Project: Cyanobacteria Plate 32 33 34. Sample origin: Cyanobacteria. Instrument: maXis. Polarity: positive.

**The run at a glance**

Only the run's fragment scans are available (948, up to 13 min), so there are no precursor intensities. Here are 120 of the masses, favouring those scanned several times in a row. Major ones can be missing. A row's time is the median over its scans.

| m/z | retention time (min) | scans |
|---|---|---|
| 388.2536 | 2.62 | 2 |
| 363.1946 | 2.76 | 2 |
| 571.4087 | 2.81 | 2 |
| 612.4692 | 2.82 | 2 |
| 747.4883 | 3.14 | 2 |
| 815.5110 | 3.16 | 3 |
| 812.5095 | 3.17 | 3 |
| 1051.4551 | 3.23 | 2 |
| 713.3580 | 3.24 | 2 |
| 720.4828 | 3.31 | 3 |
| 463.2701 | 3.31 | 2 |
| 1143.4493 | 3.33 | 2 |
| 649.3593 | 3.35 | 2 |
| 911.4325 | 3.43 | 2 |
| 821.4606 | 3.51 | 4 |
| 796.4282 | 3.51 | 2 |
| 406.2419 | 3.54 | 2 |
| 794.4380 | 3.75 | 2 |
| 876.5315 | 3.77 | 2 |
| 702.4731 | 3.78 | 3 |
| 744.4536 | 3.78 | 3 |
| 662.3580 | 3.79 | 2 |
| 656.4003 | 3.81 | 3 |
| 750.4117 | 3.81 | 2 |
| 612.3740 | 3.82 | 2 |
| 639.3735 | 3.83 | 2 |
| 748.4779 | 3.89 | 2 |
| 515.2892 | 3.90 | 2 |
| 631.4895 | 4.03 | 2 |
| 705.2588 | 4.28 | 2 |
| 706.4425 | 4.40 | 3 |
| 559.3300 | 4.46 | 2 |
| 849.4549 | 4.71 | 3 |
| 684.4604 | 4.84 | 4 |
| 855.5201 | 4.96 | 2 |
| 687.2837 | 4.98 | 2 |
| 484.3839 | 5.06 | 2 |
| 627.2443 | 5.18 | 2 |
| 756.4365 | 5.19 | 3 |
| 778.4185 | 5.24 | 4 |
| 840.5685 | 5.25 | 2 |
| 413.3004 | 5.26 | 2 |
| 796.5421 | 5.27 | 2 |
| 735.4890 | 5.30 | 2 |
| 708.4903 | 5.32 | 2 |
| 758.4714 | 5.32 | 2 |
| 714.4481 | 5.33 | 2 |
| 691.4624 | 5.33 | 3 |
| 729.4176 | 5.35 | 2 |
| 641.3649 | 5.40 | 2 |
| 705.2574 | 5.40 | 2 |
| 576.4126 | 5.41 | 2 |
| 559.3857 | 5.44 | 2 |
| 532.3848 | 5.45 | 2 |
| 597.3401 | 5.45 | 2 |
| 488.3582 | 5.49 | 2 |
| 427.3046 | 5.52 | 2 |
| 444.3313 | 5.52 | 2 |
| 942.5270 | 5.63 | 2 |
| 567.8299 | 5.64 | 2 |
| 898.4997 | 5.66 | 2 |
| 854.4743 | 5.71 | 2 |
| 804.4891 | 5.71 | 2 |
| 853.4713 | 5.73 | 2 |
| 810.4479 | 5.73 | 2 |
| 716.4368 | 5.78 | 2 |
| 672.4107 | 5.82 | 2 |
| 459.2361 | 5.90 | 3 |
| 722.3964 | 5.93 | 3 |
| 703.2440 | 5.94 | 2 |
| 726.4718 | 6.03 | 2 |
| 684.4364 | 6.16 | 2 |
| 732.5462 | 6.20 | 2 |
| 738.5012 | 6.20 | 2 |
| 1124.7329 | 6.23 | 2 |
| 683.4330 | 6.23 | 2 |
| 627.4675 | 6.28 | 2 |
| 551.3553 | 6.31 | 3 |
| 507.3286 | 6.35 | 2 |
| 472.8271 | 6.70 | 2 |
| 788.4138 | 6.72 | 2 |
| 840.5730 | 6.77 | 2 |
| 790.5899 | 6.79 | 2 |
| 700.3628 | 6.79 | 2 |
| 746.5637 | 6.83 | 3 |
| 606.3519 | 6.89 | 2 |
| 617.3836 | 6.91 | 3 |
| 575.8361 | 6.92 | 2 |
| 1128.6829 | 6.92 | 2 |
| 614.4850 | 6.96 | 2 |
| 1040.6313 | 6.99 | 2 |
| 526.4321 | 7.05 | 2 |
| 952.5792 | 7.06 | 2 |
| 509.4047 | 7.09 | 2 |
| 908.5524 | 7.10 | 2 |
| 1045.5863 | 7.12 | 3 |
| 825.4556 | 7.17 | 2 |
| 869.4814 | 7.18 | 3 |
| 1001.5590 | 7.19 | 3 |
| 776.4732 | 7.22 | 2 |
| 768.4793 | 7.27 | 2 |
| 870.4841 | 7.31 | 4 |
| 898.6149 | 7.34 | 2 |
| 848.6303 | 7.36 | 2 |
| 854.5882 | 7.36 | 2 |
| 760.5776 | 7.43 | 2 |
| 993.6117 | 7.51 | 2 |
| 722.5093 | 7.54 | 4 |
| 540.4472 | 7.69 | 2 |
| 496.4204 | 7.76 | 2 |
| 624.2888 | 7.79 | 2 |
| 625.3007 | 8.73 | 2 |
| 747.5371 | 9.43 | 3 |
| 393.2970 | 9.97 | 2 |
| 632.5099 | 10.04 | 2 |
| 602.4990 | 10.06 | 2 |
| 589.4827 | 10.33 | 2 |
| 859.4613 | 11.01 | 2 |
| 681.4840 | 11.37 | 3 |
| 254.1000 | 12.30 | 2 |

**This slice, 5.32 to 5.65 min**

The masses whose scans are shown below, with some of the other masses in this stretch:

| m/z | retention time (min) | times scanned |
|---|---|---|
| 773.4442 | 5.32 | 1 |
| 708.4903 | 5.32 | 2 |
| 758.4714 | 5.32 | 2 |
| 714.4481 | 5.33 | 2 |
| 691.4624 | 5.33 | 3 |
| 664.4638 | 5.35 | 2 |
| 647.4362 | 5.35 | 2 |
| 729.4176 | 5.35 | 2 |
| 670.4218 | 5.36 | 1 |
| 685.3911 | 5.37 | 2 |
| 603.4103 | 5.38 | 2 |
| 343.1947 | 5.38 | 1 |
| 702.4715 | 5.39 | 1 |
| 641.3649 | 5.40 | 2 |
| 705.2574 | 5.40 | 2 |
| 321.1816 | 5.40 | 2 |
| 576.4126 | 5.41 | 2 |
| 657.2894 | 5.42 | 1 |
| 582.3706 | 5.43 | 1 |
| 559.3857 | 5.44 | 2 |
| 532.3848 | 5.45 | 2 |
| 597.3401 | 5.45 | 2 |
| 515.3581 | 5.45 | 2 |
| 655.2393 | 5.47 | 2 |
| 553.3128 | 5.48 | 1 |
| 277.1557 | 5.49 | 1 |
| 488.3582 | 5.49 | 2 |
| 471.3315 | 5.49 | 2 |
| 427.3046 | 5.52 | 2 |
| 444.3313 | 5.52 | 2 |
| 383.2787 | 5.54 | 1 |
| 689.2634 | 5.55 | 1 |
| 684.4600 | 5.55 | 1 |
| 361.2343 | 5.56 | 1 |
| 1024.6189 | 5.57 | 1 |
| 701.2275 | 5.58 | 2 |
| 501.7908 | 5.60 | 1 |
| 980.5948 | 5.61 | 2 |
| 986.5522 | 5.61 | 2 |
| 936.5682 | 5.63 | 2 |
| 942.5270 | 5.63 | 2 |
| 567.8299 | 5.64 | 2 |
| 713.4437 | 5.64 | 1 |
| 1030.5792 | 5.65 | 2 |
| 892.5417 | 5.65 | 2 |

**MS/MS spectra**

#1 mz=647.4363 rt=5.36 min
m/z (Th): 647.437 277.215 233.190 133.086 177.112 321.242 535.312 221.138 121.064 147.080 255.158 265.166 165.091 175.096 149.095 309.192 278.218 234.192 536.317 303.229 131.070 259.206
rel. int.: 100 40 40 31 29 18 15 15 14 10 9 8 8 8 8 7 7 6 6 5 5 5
[M+H]+ of C34H62O11; a weak lead is Oxtoxynol-10, CC(C)(C)CC(C)(C)c1ccc(OCCOCCOCCOCCOCCOCCOCCOCCOCCOCCO)cc1 or something close to it.
Annotated peaks:
  647.437 C34H63O11+ (precursor)
  535.312 C26H47O11+
  321.242 C20H33O3+
  309.192 C14H29O7+
  277.215 C18H29O2+
  265.166 C12H25O6+
  259.206 C18H27O+
  255.158 C14H23O4+
  233.190 C16H25O+
  221.138 C10H21O5+
  177.112 C8H17O4+
  175.096 C8H15O4+
  165.091 C10H13O2+
  149.095 C10H13O+
  147.080 C10H11O+
  133.086 C6H13O3+
  131.070 C6H11O3+
  121.064 C8H9O+
Chance of each structure for C34H62O11 [M+H]+:
  Oxtoxynol-10, CC(C)(C)CC(C)(C)c1ccc(OCCOCCOCCOCCOCCOCCOCCOCCOCCOCCO)cc1: 0.36
  CCCCCC(C)(C)c1ccc(OCCOCCOCCOCCOCCOCCOCCOCCOCCOCCO)cc1: 0.06
  CCCCCCCCc1ccc(OCCOCCOCCOCCOCCOCCOCCOCCOCCOCCO)cc1: 0.03
  other: 0.55

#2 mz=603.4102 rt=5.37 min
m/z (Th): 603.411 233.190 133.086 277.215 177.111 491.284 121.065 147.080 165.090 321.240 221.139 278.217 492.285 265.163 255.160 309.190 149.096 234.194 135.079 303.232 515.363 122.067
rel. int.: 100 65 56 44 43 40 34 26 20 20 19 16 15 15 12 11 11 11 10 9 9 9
Formula: undetermined. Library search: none. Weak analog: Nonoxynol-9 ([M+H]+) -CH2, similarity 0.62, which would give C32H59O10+.

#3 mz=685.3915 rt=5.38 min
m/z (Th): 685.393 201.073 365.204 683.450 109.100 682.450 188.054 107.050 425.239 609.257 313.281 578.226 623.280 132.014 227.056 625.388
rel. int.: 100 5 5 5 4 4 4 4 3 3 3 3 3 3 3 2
Appears at about the same time as scan 1, and together they fit one molecule, C34H62O11, as [M+H]+ there and [M+K]+ here. That would make the ion C34H62KO11+.

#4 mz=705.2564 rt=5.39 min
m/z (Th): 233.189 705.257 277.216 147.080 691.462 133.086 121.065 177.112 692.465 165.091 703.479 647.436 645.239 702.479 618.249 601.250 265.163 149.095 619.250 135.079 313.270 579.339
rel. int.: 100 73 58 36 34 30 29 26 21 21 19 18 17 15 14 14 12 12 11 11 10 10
Small ions: 133.086 C6H13O3+. Candidate ion formulas, none certain: C31H45O18+, score 0.09. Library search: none.

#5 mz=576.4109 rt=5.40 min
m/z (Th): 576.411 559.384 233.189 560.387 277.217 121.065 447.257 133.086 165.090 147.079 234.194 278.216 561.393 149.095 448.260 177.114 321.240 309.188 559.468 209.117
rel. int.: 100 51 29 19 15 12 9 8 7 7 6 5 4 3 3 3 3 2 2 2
Likely Anapoe-X-114, CC(C)(C)CC(C)(C)c1ccc(OCCOCCOCCOCCOCCOCCOCCOCCO)cc1 (C30H54O9, [M+NH4]+). Likely class: Benzene and substituted derivatives.
Annotated peaks:
  576.411 C30H58NO9+ (precursor)
  559.384 C30H55O9+ loss of NH3
  447.257 C22H39O9+ from *c1ccc(OCCOCCOCCOCCOCCOCCOCCOCCO)cc1
  277.217 C18H29O2+ from *CCOCCOc1ccc(C(C)(C)CC(C)(C)C)cc1
  233.189 C16H25O+ from *CCOc1ccc(C(C)(C)CC(C)(C)C)cc1
  209.117 C12H17O3+
  165.090 C10H13O2+
  147.079 C10H11O+
  133.086 C6H13O3+ from *CCOCCOCCO
  121.065 C8H9O+
Chance of each structure for C30H54O9 [M+NH4]+:
  Anapoe-X-114, CC(C)(C)CC(C)(C)c1ccc(OCCOCCOCCOCCOCCOCCOCCOCCO)cc1: 0.73
  CCCCCCCCc1ccc(OCCOCCOCCOCCOCCOCCOCCOCCO)cc1: 0.04
  other: 0.23

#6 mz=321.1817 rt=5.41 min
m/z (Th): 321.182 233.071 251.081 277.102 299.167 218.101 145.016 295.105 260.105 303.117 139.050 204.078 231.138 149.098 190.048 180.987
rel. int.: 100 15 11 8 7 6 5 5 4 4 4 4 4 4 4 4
Tentative composition C20H26NaO2+. This ion alone may not settle the call.

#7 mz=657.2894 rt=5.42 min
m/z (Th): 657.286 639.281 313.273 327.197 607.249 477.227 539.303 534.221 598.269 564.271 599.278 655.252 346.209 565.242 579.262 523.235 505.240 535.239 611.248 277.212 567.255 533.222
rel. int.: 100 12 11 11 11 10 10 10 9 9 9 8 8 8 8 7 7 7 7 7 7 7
Formula only (level 4): C34H39F3N4O6, [M+H]+.
Annotated peaks:
  657.286 C34H40F3N4O6+ (precursor)
  639.281 C34H38F3N4O5+ loss of H2O
  611.248 C32H34F3N4O5+ loss of C2H6O
  599.278 C32H39F2N3O6+•
  598.269 C32H38F2N3O6+ loss of C2H2FN
  579.262 C31H36FN4O6+ loss of C3H4F2

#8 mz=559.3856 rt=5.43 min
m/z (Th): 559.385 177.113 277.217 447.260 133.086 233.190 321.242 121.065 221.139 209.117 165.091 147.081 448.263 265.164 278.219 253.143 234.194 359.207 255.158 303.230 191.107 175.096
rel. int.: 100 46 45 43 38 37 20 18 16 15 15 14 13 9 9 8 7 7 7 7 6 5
Comes out with scan 5, and together they fit one molecule, C30H54O9, as [M+NH4]+ there and [M+H]+ here. The ion is then C30H55O9+.
Annotated peaks:
  559.385 C30H55O9+ (precursor)
  447.260 C22H39O9+
  359.207 C18H31O7+
  321.242 C20H33O3+
  303.230 C20H31O2+
  277.217 C18H29O2+
  265.164 C12H25O6+
  255.158 C14H23O4+
  253.143 C14H21O4+
  233.190 C16H25O+
  221.139 C10H21O5+
  209.117 C12H17O3+
  191.107 C12H15O2+
  177.113 C8H17O4+
  175.096 C8H15O4+
  165.091 C10H13O2+
  147.081 C10H11O+
  133.086 C6H13O3+
  121.065 C8H9O+
Chance of each structure for C30H54O9 [M+H]+:
  Anapoe-X-114, CC(C)(C)CC(C)(C)c1ccc(OCCOCCOCCOCCOCCOCCOCCOCCO)cc1: 0.46
  other: 0.54

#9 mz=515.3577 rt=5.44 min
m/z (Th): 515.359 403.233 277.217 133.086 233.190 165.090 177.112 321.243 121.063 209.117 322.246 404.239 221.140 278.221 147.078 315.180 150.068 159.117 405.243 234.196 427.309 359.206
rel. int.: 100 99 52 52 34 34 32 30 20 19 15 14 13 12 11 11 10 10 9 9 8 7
[M+H]+ of C28H50O8; best candidate, uncertain: CC(C)(C)CC(C)(C)c1ccc(OCCOCCOCCOCCOCCOCCOCCO)cc1.
Annotated peaks:
  515.359 C28H51O8+ (precursor)
  403.233 C20H35O8+
  359.206 C18H31O7+
  321.243 C20H33O3+
  315.180 C16H27O6+
  277.217 C18H29O2+
  233.190 C16H25O+
  209.117 C12H17O3+
  165.090 C10H13O2+
  159.117 C12H15+
  150.068 C9H10O2+•
Chance of each structure for C28H50O8 [M+H]+:
  CC(C)(C)CC(C)(C)c1ccc(OCCOCCOCCOCCOCCOCCOCCO)cc1: 0.62
  other: 0.38

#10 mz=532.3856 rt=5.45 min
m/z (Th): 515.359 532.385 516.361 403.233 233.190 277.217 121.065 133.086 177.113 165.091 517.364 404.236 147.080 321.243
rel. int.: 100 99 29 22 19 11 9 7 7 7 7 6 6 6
Comes out with scan 9, and together they fit one molecule, C28H50O8, as [M+H]+ there and [M+NH4]+ here. Likely CC(C)(C)CC(C)(C)c1ccc(OCCOCCOCCOCCOCCOCCOCCO)cc1 (C28H50O8, [M+NH4]+).
Annotated peaks:
  532.385 C28H54NO8+ (precursor)
  515.359 C28H51O8+ loss of NH3
  403.233 C20H35O8+ from *c1ccc(OCCOCCOCCOCCOCCOCCOCCO)cc1
  277.217 C18H29O2+ from *CCOCCOc1ccc(C(C)(C)CC(C)(C)C)cc1
  233.190 C16H25O+ from *CCOc1ccc(C(C)(C)CC(C)(C)C)cc1
  165.091 C10H13O2+
  147.080 C10H11O+
  121.065 C8H9O+
Chance of each structure for C28H50O8 [M+NH4]+:
  CC(C)(C)CC(C)(C)c1ccc(OCCOCCOCCOCCOCCOCCOCCO)cc1: 0.76
  CCCCCC(C)(C)c1ccc(OCCOCCOCCOCCOCCOCCOCCO)cc1: 0.04
  other: 0.20

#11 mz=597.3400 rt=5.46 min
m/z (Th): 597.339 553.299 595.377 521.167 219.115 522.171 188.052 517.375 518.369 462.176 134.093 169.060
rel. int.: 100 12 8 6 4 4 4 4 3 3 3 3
Elutes with scan 5, and the two masses fit one molecule, C30H54O9, as [M+NH4]+ there and [M+K]+ here. So this ion is probably C30H54KO9+.

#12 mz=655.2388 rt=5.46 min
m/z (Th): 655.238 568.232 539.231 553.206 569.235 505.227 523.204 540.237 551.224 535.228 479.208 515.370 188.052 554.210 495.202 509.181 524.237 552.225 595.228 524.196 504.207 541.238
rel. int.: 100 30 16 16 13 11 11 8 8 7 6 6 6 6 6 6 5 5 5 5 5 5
Precursor loses C6H10O4 to 509.181, C6H8O6 to 479.208. Formula: undetermined. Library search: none.

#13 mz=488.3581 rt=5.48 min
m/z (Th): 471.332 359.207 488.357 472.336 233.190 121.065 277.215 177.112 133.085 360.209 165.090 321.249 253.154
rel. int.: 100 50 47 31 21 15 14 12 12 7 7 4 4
Likely CC(C)(C)CC(C)(C)c1ccc(OCCOCCOCCOCCOCCOCCO)cc1 (C26H46O7, [M+NH4]+).
Annotated peaks:
  488.357 C26H50NO7+ (precursor)
  471.332 C26H47O7+ loss of NH3
  359.207 C18H31O7+ from *c1ccc(OCCOCCOCCOCCOCCOCCO)cc1
  233.190 C16H25O+ from *CCOc1ccc(C(C)(C)CC(C)(C)C)cc1
  165.090 C10H13O2+
  121.065 C8H9O+
Chance of each structure for C26H46O7 [M+NH4]+:
  CC(C)(C)CC(C)(C)c1ccc(OCCOCCOCCOCCOCCOCCO)cc1: 0.75
  other: 0.25

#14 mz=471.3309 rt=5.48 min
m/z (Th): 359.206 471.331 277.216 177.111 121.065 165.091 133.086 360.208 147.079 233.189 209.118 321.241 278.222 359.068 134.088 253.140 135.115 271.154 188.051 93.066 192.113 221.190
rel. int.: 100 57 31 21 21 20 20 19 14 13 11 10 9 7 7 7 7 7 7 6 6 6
Elutes with scan 13, and together they fit one molecule, C26H46O7, as [M+NH4]+ there and [M+H]+ here. [M+H]+ of C26H46O7; best candidate, uncertain: CC(C)(C)CC(C)(C)c1ccc(OCCOCCOCCOCCOCCOCCO)cc1.
Annotated peaks:
  471.331 C26H47O7+ (precursor)
  359.206 C18H31O7+
  321.241 C20H33O3+
  277.216 C18H29O2+
  271.154 C14H23O5+
  233.189 C16H25O+
  221.190 C15H25O+
  209.118 C12H17O3+
  165.091 C10H13O2+
  147.079 C10H11O+
  121.065 C8H9O+
Chance of each structure for C26H46O7 [M+H]+:
  CC(C)(C)CC(C)(C)c1ccc(OCCOCCOCCOCCOCCOCCO)cc1: 0.59
  other: 0.41

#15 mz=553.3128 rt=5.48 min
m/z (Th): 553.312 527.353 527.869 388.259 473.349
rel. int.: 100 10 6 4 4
Appears at about the same time as scan 10, and together they fit one molecule, C28H50O8, as [M+NH4]+ there and [M+K]+ here. The ion is then C28H50KO8+.

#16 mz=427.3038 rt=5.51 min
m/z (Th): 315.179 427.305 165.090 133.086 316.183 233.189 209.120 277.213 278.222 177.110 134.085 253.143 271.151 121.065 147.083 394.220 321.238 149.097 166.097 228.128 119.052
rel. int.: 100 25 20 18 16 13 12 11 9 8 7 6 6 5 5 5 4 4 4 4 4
Likely formula C24H42O6 ([M+H]+, ion C24H43O6+). A better scan would help confirm this.
Annotated peaks:
  427.305 C24H43O6+ (precursor)
  315.179 C16H27O6+
  253.143 C14H21O4+
  233.189 C16H25O+
  165.090 C10H13O2+
  121.065 C8H9O+
Chance of each structure for C24H42O6 [M+H]+:
  CC(C)(C)CC(C)(C)c1ccc(OCCOCCOCCOCCOCCO)cc1: 0.42
  CCCCCC(C)(C)c1ccc(OCCOCCOCCOCCOCCO)cc1: 0.03
  other: 0.55

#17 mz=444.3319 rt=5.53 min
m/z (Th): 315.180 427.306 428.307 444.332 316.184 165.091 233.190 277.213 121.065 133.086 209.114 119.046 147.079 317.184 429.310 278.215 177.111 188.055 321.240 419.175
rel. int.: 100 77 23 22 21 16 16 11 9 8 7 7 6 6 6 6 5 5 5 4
Appears at about the same time as scan 16, and the two masses fit one molecule, C24H42O6, as [M+H]+ there and [M+NH4]+ here. Likely CC(C)(C)CC(C)(C)c1ccc(OCCOCCOCCOCCOCCO)cc1 (C24H42O6, [M+NH4]+).
Annotated peaks:
  444.332 C24H46NO6+ (precursor)
  427.306 C24H43O6+ loss of NH3
  315.180 C16H27O6+ from *c1ccc(OCCOCCOCCOCCOCCO)cc1
  233.190 C16H25O+ from *CCOc1ccc(C(C)(C)CC(C)(C)C)cc1
  188.055 C7H10NO5+
  165.091 C10H13O2+
  147.079 C10H11O+
  121.065 C8H9O+
Chance of each structure for C24H42O6 [M+NH4]+:
  CC(C)(C)CC(C)(C)c1ccc(OCCOCCOCCOCCOCCO)cc1: 0.74
  CCCCCC(C)(C)c1ccc(OCCOCCOCCOCCOCCO)cc1: 0.05
  other: 0.21

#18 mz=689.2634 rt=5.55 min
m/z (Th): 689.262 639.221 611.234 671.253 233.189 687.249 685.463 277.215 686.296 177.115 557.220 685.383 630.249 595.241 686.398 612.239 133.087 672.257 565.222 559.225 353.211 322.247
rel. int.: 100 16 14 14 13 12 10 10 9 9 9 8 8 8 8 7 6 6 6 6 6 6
Precursor loses H2O to 671.253, C5H8O4 to 557.220. Small ions: 133.087 C6H13O3+. Candidate ion formulas, none certain: C29H46NaO17+, score 0.31. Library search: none.

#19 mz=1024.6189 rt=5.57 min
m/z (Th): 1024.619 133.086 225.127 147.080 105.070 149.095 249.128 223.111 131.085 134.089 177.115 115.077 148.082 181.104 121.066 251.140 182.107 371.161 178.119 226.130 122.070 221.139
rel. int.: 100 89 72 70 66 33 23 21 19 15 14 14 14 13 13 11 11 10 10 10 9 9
Small ions: 131.085 C10H11+, 105.070 C8H9+. Formula: undetermined. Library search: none.

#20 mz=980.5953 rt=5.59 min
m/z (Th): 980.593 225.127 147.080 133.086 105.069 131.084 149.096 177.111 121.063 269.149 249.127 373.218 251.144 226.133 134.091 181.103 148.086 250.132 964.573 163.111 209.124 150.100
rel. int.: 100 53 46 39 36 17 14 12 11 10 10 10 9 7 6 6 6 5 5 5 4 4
Small ions: 149.096 C10H13O+, 105.069 C8H9+. Formula: undetermined. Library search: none.

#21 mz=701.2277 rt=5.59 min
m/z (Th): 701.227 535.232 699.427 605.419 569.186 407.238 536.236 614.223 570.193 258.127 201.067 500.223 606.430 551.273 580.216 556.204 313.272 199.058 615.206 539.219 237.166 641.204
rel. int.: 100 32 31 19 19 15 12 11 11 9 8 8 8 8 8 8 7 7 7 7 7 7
Precursor loses C2H4O2 to 641.204, C5H8O4 to 569.186. Formula: undetermined. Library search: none.

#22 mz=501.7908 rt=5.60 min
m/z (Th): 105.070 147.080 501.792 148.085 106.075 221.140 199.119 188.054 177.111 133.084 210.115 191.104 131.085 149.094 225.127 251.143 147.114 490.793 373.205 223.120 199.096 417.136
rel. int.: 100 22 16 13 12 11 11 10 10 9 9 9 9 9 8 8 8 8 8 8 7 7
Small ions: 105.070 C8H9+. Formula: undetermined. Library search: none.

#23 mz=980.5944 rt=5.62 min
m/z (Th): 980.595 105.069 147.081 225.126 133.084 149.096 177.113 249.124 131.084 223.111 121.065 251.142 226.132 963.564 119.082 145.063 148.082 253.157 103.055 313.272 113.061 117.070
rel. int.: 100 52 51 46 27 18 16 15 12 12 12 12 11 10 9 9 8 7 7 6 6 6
Precursor loses NH3 to 963.564. Small ions: 121.065 C8H9O+, 117.070 C9H9+, 103.055 C8H7+. Formula: undetermined. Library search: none.

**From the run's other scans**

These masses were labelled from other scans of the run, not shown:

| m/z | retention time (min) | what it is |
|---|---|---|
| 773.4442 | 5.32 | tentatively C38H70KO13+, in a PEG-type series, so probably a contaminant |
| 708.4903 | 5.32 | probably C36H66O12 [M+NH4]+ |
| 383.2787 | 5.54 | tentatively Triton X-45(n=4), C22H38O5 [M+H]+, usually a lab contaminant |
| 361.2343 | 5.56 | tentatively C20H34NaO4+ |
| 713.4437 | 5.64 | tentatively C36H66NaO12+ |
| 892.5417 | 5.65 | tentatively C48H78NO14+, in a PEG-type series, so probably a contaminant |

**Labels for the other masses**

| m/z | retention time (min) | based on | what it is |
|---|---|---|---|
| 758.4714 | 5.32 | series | probably an ethoxylated polymer, one of a series 44.026 Da apart in neutral mass |
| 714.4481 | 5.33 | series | probably an ethoxylated polymer, one of a series 44.026 Da apart in neutral mass |
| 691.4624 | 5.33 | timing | probably [M+H]+ of the molecule that gives 708.4903 (C36H66O12) |
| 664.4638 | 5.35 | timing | probably [M+NH4]+ of the molecule that gives 647.4362 (tentatively Oxtoxynol-10 or an isomer), usually a lab contaminant |
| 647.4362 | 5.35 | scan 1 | tentatively Oxtoxynol-10 or an isomer, C34H62O11 [M+H]+, usually a lab contaminant |
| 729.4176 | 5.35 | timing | probably [M+K]+ of the molecule that gives 708.4903 (C36H66O12) |
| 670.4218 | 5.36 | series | probably an ethoxylated polymer, one of a series 44.026 Da apart in neutral mass |
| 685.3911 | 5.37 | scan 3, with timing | probably [M+K]+ of the molecule that gives 647.4362 (tentatively Oxtoxynol-10 or an isomer), usually a lab contaminant |
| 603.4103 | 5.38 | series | probably an ethoxylated polymer, one of a series 44.026 Da apart in neutral mass |
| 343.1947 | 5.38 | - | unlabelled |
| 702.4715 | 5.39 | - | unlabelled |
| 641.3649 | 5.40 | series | probably an ethoxylated polymer, one of a series 44.026 Da apart in neutral mass |
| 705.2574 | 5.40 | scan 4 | unlabelled |
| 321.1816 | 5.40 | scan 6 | tentatively C20H26NaO2+ |
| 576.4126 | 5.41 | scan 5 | likely Anapoe-X-114, C30H54O9 [M+NH4]+, usually a lab contaminant |
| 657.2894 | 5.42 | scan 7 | probably C34H39F3N4O6 [M+H]+ |
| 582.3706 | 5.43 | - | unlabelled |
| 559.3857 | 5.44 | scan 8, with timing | probably [M+H]+ of the molecule that gives 576.4126 (likely Anapoe-X-114), usually a lab contaminant |
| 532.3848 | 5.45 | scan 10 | likely CC(C)(C)CC(C)(C)c1ccc(OCCOCCOCCOCCOCCOCCOCCO)cc1, C28H50O8 [M+NH4]+, usually a lab contaminant |
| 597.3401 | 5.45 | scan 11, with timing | probably [M+K]+ of the molecule that gives 576.4126 (likely Anapoe-X-114), usually a lab contaminant |
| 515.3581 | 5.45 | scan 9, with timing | probably [M+H]+ of the molecule that gives 532.3848 (C28H50O8), usually a lab contaminant |
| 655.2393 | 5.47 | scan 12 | unlabelled |
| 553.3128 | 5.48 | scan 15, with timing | probably [M+K]+ of the molecule that gives 532.3848 (C28H50O8), usually a lab contaminant |
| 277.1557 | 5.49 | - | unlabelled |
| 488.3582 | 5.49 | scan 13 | likely CC(C)(C)CC(C)(C)c1ccc(OCCOCCOCCOCCOCCOCCO)cc1, C26H46O7 [M+NH4]+, usually a lab contaminant |
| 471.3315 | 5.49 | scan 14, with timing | probably [M+H]+ of the molecule that gives 488.3582 (C26H46O7), usually a lab contaminant |
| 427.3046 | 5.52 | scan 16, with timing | probably [M+H]+ of the molecule that gives 444.3313 (likely CC(C)(C)CC(C)(C)c1ccc(OCCOCCOCCOCCOCCO)cc1), usually a lab contaminant |
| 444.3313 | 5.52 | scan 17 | likely CC(C)(C)CC(C)(C)c1ccc(OCCOCCOCCOCCOCCO)cc1, C24H42O6 [M+NH4]+, usually a lab contaminant |
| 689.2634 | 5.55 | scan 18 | unlabelled |
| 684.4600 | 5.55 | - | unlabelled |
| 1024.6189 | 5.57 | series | probably an ethoxylated polymer, one of a series 44.026 Da apart in neutral mass |
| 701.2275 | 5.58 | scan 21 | unlabelled |
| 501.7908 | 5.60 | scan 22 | unlabelled |
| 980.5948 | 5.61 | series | probably an ethoxylated polymer, one of a series 44.026 Da apart in neutral mass |
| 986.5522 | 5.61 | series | probably an ethoxylated polymer, one of a series 44.026 Da apart in neutral mass |
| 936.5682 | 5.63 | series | probably an ethoxylated polymer, one of a series 44.026 Da apart in neutral mass |
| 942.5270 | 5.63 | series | probably an ethoxylated polymer, one of a series 44.026 Da apart in neutral mass |
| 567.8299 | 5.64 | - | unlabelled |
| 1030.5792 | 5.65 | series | probably an ethoxylated polymer, one of a series 44.026 Da apart in neutral mass |

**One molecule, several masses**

- At 5.32 min, 3 masses probably come from one molecule, C36H66O12: 708.4903 [M+NH4]+, 691.4624 [M+H]+ and 729.4176 [M+K]+.
- At 5.35 min, 3 masses probably come from one molecule, tentatively Oxtoxynol-10 or an isomer (C34H62O11), usually a lab contaminant: 647.4362 [M+H]+, 664.4638 [M+NH4]+ and 685.3911 [M+K]+.
- At 5.41 min, 3 masses probably come from one molecule, likely Anapoe-X-114 (C30H54O9), usually a lab contaminant: 576.4126 [M+NH4]+, 559.3857 [M+H]+ and 597.3401 [M+K]+.
- At 5.45 min, 3 masses probably come from one molecule, likely CC(C)(C)CC(C)(C)c1ccc(OCCOCCOCCOCCOCCOCCOCCO)cc1 (C28H50O8), usually a lab contaminant: 532.3848 [M+NH4]+, 515.3581 [M+H]+ and 553.3128 [M+K]+.
- At 5.49 min, 2 masses probably come from one molecule, likely CC(C)(C)CC(C)(C)c1ccc(OCCOCCOCCOCCOCCOCCO)cc1 (C26H46O7), usually a lab contaminant: 488.3582 [M+NH4]+ and 471.3315 [M+H]+.
- At 5.52 min, 2 masses probably come from one molecule, likely CC(C)(C)CC(C)(C)c1ccc(OCCOCCOCCOCCOCCO)cc1 (C24H42O6), usually a lab contaminant: 444.3313 [M+NH4]+ and 427.3046 [M+H]+.